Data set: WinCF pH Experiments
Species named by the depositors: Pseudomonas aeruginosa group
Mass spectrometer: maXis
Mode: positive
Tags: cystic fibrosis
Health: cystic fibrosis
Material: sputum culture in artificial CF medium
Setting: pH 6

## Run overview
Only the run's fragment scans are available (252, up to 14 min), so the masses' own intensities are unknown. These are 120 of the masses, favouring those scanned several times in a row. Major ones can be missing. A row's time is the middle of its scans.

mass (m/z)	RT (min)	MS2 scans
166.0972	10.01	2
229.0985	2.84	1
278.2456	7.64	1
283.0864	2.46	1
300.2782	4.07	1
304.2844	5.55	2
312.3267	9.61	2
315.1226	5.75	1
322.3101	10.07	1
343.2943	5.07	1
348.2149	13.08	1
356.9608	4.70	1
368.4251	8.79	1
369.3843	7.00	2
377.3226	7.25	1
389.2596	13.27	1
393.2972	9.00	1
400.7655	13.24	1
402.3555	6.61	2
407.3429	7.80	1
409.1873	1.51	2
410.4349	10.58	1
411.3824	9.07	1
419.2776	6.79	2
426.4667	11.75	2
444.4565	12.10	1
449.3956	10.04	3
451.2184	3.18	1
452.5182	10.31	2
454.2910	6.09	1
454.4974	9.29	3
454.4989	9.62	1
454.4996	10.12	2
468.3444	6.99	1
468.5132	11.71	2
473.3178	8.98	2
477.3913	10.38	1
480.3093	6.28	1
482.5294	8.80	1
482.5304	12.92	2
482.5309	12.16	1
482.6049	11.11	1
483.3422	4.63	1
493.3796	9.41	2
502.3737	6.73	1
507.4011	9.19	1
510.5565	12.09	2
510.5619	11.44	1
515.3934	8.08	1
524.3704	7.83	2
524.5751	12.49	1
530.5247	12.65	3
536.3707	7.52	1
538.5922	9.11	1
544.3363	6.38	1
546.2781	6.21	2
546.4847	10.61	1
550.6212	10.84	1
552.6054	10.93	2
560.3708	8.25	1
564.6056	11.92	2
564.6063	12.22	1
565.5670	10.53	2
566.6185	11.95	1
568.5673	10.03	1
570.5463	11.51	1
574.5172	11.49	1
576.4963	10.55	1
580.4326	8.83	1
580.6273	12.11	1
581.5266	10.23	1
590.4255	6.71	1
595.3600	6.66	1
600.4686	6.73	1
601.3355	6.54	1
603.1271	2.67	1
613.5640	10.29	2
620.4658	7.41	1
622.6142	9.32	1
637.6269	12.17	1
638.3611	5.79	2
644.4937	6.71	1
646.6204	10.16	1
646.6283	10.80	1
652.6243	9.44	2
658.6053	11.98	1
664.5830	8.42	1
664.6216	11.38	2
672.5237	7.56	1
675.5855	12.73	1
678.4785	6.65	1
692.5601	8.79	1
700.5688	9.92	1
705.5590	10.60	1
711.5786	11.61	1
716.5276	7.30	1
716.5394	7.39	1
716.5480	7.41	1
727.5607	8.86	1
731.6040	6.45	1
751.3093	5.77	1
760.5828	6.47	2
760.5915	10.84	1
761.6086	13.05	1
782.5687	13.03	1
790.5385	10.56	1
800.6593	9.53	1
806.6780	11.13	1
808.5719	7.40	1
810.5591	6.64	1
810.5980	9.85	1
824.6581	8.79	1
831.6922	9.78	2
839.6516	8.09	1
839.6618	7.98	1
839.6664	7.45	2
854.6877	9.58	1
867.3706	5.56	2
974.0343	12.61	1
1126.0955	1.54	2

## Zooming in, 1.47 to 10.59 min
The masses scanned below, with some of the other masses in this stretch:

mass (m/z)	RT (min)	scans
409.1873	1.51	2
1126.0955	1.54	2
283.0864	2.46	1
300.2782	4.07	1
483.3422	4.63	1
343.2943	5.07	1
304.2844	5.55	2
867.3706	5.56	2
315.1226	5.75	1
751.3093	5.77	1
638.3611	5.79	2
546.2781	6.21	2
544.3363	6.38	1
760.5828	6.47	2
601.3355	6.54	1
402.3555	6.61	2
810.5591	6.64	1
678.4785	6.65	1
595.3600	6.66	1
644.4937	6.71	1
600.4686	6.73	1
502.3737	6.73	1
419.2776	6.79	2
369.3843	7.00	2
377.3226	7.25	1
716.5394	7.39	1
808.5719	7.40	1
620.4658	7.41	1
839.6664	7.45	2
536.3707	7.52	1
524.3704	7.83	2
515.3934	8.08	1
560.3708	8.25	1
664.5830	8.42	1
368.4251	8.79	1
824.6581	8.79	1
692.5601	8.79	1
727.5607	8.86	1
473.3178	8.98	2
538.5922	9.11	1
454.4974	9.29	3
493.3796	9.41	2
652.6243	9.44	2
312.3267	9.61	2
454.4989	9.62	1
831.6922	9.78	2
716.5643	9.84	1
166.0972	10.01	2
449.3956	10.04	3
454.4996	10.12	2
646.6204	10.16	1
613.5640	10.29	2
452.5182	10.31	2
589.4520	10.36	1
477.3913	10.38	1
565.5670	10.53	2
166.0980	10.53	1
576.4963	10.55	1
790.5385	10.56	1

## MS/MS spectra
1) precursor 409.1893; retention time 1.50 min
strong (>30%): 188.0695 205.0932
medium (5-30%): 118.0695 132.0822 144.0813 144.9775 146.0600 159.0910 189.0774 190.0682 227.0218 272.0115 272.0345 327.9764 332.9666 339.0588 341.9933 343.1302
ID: Ion C22H25N4O4+, likely [M+H]+ of C22H24N4O4; structure open. A better scan would help confirm this.
Fragment ions:
  144.0813 C10H10N+
  146.0600 C9H8NO+
  159.0910 C10H11N2+
  188.0695 C11H10NO2+
  189.0774 C9H9N4O+
  205.0932 C6H13N4O4+

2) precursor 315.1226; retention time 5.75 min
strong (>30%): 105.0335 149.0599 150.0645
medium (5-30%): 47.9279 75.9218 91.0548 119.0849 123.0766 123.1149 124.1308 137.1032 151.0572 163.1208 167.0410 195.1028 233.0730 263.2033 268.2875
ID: [M+H]+ of C18H18O5; a weak lead is Diethylene glycol dibenzoate, O=C(OCCOCCOC(=O)c1ccccc1)c1ccccc1 or something close to it.
Fragment ions:
  91.0548 C7H7+
  105.0335 C7H5O+
  119.0849 C9H11+
  149.0599 C9H9O2+
Ranked candidates for C18H18O5 [M+H]+:
  Diethylene glycol dibenzoate, O=C(OCCOCCOC(=O)c1ccccc1)c1ccccc1: 0.43
  2-[2-(2-benzoyloxyethoxy)ethyl]benzoic acid, O=C(OCCOCCc1ccccc1C(=O)O)c1ccccc1: 0.04
  none of these: 0.53

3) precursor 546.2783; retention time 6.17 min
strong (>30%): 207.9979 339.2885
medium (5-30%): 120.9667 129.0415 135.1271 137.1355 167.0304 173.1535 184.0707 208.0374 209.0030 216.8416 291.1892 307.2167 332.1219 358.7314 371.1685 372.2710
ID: Tentatively the lipid LPS 18:1 (C24H46NO9P, [M+Na]+). A better scan would help confirm this.
Fragment ions:
  167.0304 C6H8NaO4+
  173.1535 C10H21O2+
  207.9979 C3H8NNaO6P+
  332.1219 C12H24NNaO6P+
  372.2710 C18H39NNaO5+

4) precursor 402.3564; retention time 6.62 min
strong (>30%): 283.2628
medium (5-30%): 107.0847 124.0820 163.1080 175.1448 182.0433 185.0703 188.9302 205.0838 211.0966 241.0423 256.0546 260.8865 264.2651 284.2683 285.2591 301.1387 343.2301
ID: Ion formula probably C23H48NO4+. A better scan would help confirm this.

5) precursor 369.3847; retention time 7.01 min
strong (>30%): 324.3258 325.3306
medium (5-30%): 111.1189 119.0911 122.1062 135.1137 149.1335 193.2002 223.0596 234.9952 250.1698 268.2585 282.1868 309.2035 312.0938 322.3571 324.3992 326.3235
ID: Ion formula probably C23H49N2O+.
Fragment ions:
  324.3258 C21H42NO+ (C2H7N lost)
Ranked candidates for C23H48N2O [M+H]+:
  Stearamidopropyl dimethylamine, CCCCCCCCCCCCCCCCCC(=O)NCCCN(C)C: 0.31
  N-[3-(dimethylamino)propyl]-16-methylheptadecanamide, CC(C)CCCCCCCCCCCCCCC(=O)NCCCN(C)C: 0.09
  none of these: 0.60

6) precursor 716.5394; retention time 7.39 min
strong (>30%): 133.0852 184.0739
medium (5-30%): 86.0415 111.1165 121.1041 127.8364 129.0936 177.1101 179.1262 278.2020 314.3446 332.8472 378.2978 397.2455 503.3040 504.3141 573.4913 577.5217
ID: Small ions: 111.1165 C8H15+.

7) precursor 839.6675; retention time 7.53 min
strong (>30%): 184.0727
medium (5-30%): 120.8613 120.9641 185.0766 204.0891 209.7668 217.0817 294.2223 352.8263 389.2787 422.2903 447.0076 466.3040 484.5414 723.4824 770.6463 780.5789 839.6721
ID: Tentatively the lipid PC O-40:5 (C48H88NO7P, [M+NH4]+). A better scan would help confirm this.
Fragment ions:
  184.0727 C5H15NO4P+
  204.0891 C11H12N2O2+•
  294.2223 C21H28N+
  839.6721 precursor

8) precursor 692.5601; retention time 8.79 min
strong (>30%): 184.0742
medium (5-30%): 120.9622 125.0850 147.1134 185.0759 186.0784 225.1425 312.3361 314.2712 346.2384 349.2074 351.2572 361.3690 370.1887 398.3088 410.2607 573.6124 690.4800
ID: Tentatively the lipid LPC 30:0 (C38H78NO7P, [M+H]+).

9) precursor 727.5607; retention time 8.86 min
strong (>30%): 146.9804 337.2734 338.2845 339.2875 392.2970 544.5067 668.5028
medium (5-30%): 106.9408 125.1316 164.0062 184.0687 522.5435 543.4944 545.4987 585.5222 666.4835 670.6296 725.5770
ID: Small ions: 125.1316 C9H17+.

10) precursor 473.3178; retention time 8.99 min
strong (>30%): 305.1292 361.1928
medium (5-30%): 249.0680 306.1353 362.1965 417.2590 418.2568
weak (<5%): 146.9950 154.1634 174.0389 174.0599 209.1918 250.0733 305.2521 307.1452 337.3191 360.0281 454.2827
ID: Ion C29H46O3P+, likely [M+H]+ of C29H45O3P; structure open. Likely class: Benzene and substituted derivatives. A better scan would help confirm this.
Fragment ions:
  305.1292 C17H22O3P+
  361.1928 C21H30O3P+
Ranked candidates for C29H45O3P [M+H]+:
  bis(2,4-ditert-butylphenyl) methyl phosphite, COP(Oc1ccc(C(C)(C)C)cc1C(C)(C)C)Oc1ccc(C(C)(C)C)cc1C(C)(C)C: 0.19
  CC(C)(C)c1ccc(OP(C)(=O)Oc2ccc(C(C)(C)C)cc2C(C)(C)C)c(C(C)(C)C)c1: 0.10
  none of these: 0.71

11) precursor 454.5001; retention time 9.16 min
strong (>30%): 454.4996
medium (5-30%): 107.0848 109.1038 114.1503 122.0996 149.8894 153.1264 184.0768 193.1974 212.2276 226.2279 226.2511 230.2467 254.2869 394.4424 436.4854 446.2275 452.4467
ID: Small ions: 107.0848 C8H11+. Tentative formulas, best first: C30H64NO+, score 0.35.

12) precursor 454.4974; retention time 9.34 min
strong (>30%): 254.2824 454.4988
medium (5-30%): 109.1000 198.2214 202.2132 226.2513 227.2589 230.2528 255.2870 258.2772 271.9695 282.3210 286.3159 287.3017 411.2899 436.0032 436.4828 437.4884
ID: Ion formula probably C30H64NO+.

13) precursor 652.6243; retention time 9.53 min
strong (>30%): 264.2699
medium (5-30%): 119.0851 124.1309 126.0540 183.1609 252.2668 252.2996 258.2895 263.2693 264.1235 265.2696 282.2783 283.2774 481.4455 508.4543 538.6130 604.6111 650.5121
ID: Likely the lipid Cer 41:1;O3 (C41H81NO4, [M+H]+).

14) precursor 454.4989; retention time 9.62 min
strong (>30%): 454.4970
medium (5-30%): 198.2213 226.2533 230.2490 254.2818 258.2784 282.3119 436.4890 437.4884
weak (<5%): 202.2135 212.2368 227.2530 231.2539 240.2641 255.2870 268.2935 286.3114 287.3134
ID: Ion formula probably C30H64NO+. A better scan would help confirm this.
Fragment ions:
  198.2213 C13H28N+
  212.2368 C14H30N+
  226.2533 C15H32N+
  230.2490 C14H32NO+
  258.2784 C16H36NO+
  286.3114 C18H40NO+
  436.4890 C30H62N+ (H2O lost)
  454.4970 precursor

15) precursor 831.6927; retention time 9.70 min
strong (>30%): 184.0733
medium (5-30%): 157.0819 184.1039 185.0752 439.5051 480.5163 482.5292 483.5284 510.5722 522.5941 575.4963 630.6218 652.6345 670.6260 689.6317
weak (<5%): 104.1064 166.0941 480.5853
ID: Likely the lipid SM 42:1;O3 (C47H95N2O7P, [M+H]+).
Fragment ions:
  104.1064 C5H14NO+
  184.0733 C5H15NO4P+
  480.5163 C32H66NO+
  482.5292 C32H68NO+
  522.5941 C36H76N+
  670.6260 C41H85NO3P+

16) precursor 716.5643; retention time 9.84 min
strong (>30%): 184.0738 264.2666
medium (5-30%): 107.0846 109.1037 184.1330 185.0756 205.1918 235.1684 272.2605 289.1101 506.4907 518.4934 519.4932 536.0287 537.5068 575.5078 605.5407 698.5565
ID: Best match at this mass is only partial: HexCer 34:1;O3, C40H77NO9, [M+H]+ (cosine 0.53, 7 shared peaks).

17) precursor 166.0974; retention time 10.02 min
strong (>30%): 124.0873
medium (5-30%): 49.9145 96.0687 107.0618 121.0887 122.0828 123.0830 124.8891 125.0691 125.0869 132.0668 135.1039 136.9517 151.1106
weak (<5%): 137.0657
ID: Ion C8H12N3O+, likely [M+H]+ of C8H11N3O; structure open. A better scan would help confirm this.
Fragment ions:
  122.0828 C7H10N2+•
  124.0873 C6H10N3+ (C2H2O lost)
Ranked candidates for C8H11N3O [M+H]+:
  N-(4,6-dimethylpyrimidin-2-yl)acetamide, CC(=O)Nc1nc(C)cc(C)n1: 0.15
  none of these: 0.85

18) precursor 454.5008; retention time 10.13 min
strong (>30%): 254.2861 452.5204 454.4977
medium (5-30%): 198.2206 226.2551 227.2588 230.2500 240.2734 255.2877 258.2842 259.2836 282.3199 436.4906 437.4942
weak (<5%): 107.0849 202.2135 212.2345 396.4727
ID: The ion is C30H64NO+. A better scan would help confirm this.

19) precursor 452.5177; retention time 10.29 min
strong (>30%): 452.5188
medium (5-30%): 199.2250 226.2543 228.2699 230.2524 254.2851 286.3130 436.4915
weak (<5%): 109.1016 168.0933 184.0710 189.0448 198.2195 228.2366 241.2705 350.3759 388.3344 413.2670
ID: Small ions: 109.1016 C8H13+.

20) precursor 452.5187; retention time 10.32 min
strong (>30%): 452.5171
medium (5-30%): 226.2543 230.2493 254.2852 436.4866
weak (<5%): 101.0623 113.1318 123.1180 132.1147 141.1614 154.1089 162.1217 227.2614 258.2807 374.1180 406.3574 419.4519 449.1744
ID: Ion formula probably C31H66N+.

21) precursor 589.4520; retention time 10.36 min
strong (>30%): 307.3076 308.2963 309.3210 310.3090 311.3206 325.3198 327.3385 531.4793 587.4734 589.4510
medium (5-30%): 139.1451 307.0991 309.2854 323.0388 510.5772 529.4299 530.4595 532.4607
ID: Losses from the precursor: C2H4O2 to 529.4299.

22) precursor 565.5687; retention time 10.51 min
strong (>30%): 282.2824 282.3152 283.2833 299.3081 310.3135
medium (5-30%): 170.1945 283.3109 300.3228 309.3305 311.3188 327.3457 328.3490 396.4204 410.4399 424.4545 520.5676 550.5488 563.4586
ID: Ion formula probably C36H73N2O2+. The call may need more than this one scan.

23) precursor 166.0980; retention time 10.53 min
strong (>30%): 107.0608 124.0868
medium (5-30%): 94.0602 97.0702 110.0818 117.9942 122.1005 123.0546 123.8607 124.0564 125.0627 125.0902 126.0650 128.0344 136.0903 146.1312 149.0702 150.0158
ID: Ion formula probably C8H12N3O+.
Fragment ions:
  107.0608 C6H7N2+ (C2H5NO lost)
  123.0546 C6H7N2O+ (C2H5N lost)
  124.0868 C6H10N3+ (C2H2O lost)
  126.0650 C5H8N3O+ (C3H4 lost)
  149.0702 C8H9N2O+ (NH3 lost)

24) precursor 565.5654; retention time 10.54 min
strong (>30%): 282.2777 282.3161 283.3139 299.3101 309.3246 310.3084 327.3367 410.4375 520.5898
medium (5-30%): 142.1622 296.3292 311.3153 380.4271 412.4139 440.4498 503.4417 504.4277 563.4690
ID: Ion formula probably C36H73N2O2+. The call may need more than this one scan.

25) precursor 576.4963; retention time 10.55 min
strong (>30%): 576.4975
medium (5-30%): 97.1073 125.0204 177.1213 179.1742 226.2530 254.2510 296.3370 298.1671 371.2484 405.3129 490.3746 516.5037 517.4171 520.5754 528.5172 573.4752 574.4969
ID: Ion formula probably C34H67NNaO4+. Another ion of the same compound would help confirm this.

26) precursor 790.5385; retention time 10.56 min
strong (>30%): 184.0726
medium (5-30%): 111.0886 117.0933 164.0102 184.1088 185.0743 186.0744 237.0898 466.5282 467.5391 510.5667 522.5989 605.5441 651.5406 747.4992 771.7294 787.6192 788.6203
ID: Ion formula probably C45H77NO8P+.

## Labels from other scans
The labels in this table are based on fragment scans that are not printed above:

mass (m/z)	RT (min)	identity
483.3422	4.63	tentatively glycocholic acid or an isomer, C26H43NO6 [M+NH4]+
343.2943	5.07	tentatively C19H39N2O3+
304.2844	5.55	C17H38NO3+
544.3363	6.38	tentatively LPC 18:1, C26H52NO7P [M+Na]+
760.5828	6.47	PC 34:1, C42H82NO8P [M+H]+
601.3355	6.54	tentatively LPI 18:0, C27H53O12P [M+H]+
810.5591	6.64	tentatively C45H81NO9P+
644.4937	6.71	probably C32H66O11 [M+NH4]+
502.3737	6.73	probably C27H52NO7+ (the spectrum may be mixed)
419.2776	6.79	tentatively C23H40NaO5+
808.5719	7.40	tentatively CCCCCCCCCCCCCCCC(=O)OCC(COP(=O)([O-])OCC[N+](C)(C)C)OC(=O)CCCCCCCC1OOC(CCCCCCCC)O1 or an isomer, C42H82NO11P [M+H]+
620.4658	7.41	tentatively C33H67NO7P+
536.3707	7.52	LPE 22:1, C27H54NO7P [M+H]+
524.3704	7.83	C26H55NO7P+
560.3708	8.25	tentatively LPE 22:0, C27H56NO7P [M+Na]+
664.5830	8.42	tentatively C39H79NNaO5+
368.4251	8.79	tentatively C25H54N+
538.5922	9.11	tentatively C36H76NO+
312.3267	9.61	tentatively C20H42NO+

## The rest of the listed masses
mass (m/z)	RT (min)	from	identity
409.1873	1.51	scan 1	probably C22H24N4O4 [M+H]+
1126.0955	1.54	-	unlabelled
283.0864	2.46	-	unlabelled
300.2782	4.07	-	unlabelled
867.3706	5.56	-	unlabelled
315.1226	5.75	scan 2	tentatively Diethylene glycol dibenzoate or an isomer, C18H18O5 [M+H]+, usually a lab contaminant
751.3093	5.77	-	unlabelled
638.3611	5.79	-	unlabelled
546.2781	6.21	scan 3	tentatively LPS 18:1, C24H46NO9P [M+Na]+
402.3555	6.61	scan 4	tentatively C23H48NO4+
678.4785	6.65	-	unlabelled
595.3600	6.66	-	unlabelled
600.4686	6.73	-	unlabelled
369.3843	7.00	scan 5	tentatively C23H49N2O+
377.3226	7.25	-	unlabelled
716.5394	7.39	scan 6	unlabelled
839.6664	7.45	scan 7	tentatively PC O-40:5, C48H88NO7P [M+NH4]+
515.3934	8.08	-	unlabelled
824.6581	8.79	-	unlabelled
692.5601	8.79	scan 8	tentatively LPC 30:0, C38H78NO7P [M+H]+
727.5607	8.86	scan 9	unlabelled
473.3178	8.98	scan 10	probably C29H45O3P [M+H]+
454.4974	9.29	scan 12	tentatively C30H64NO+
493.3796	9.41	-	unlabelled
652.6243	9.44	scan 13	likely Cer 41:1;O3, C41H81NO4 [M+H]+
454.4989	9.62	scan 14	tentatively C30H64NO+
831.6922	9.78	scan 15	likely SM 42:1;O3, C47H95N2O7P [M+H]+
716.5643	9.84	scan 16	unlabelled
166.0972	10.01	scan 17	probably C8H11N3O [M+H]+
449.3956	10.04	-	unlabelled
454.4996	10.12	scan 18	probably C30H64NO+
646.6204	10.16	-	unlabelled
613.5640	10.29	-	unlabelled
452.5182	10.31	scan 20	tentatively C31H66N+
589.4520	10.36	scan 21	unlabelled
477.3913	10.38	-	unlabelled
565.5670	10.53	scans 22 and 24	tentatively C36H73N2O2+
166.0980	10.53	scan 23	tentatively C8H12N3O+
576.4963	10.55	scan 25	tentatively C34H67NNaO4+
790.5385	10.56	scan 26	tentatively C45H77NO8P+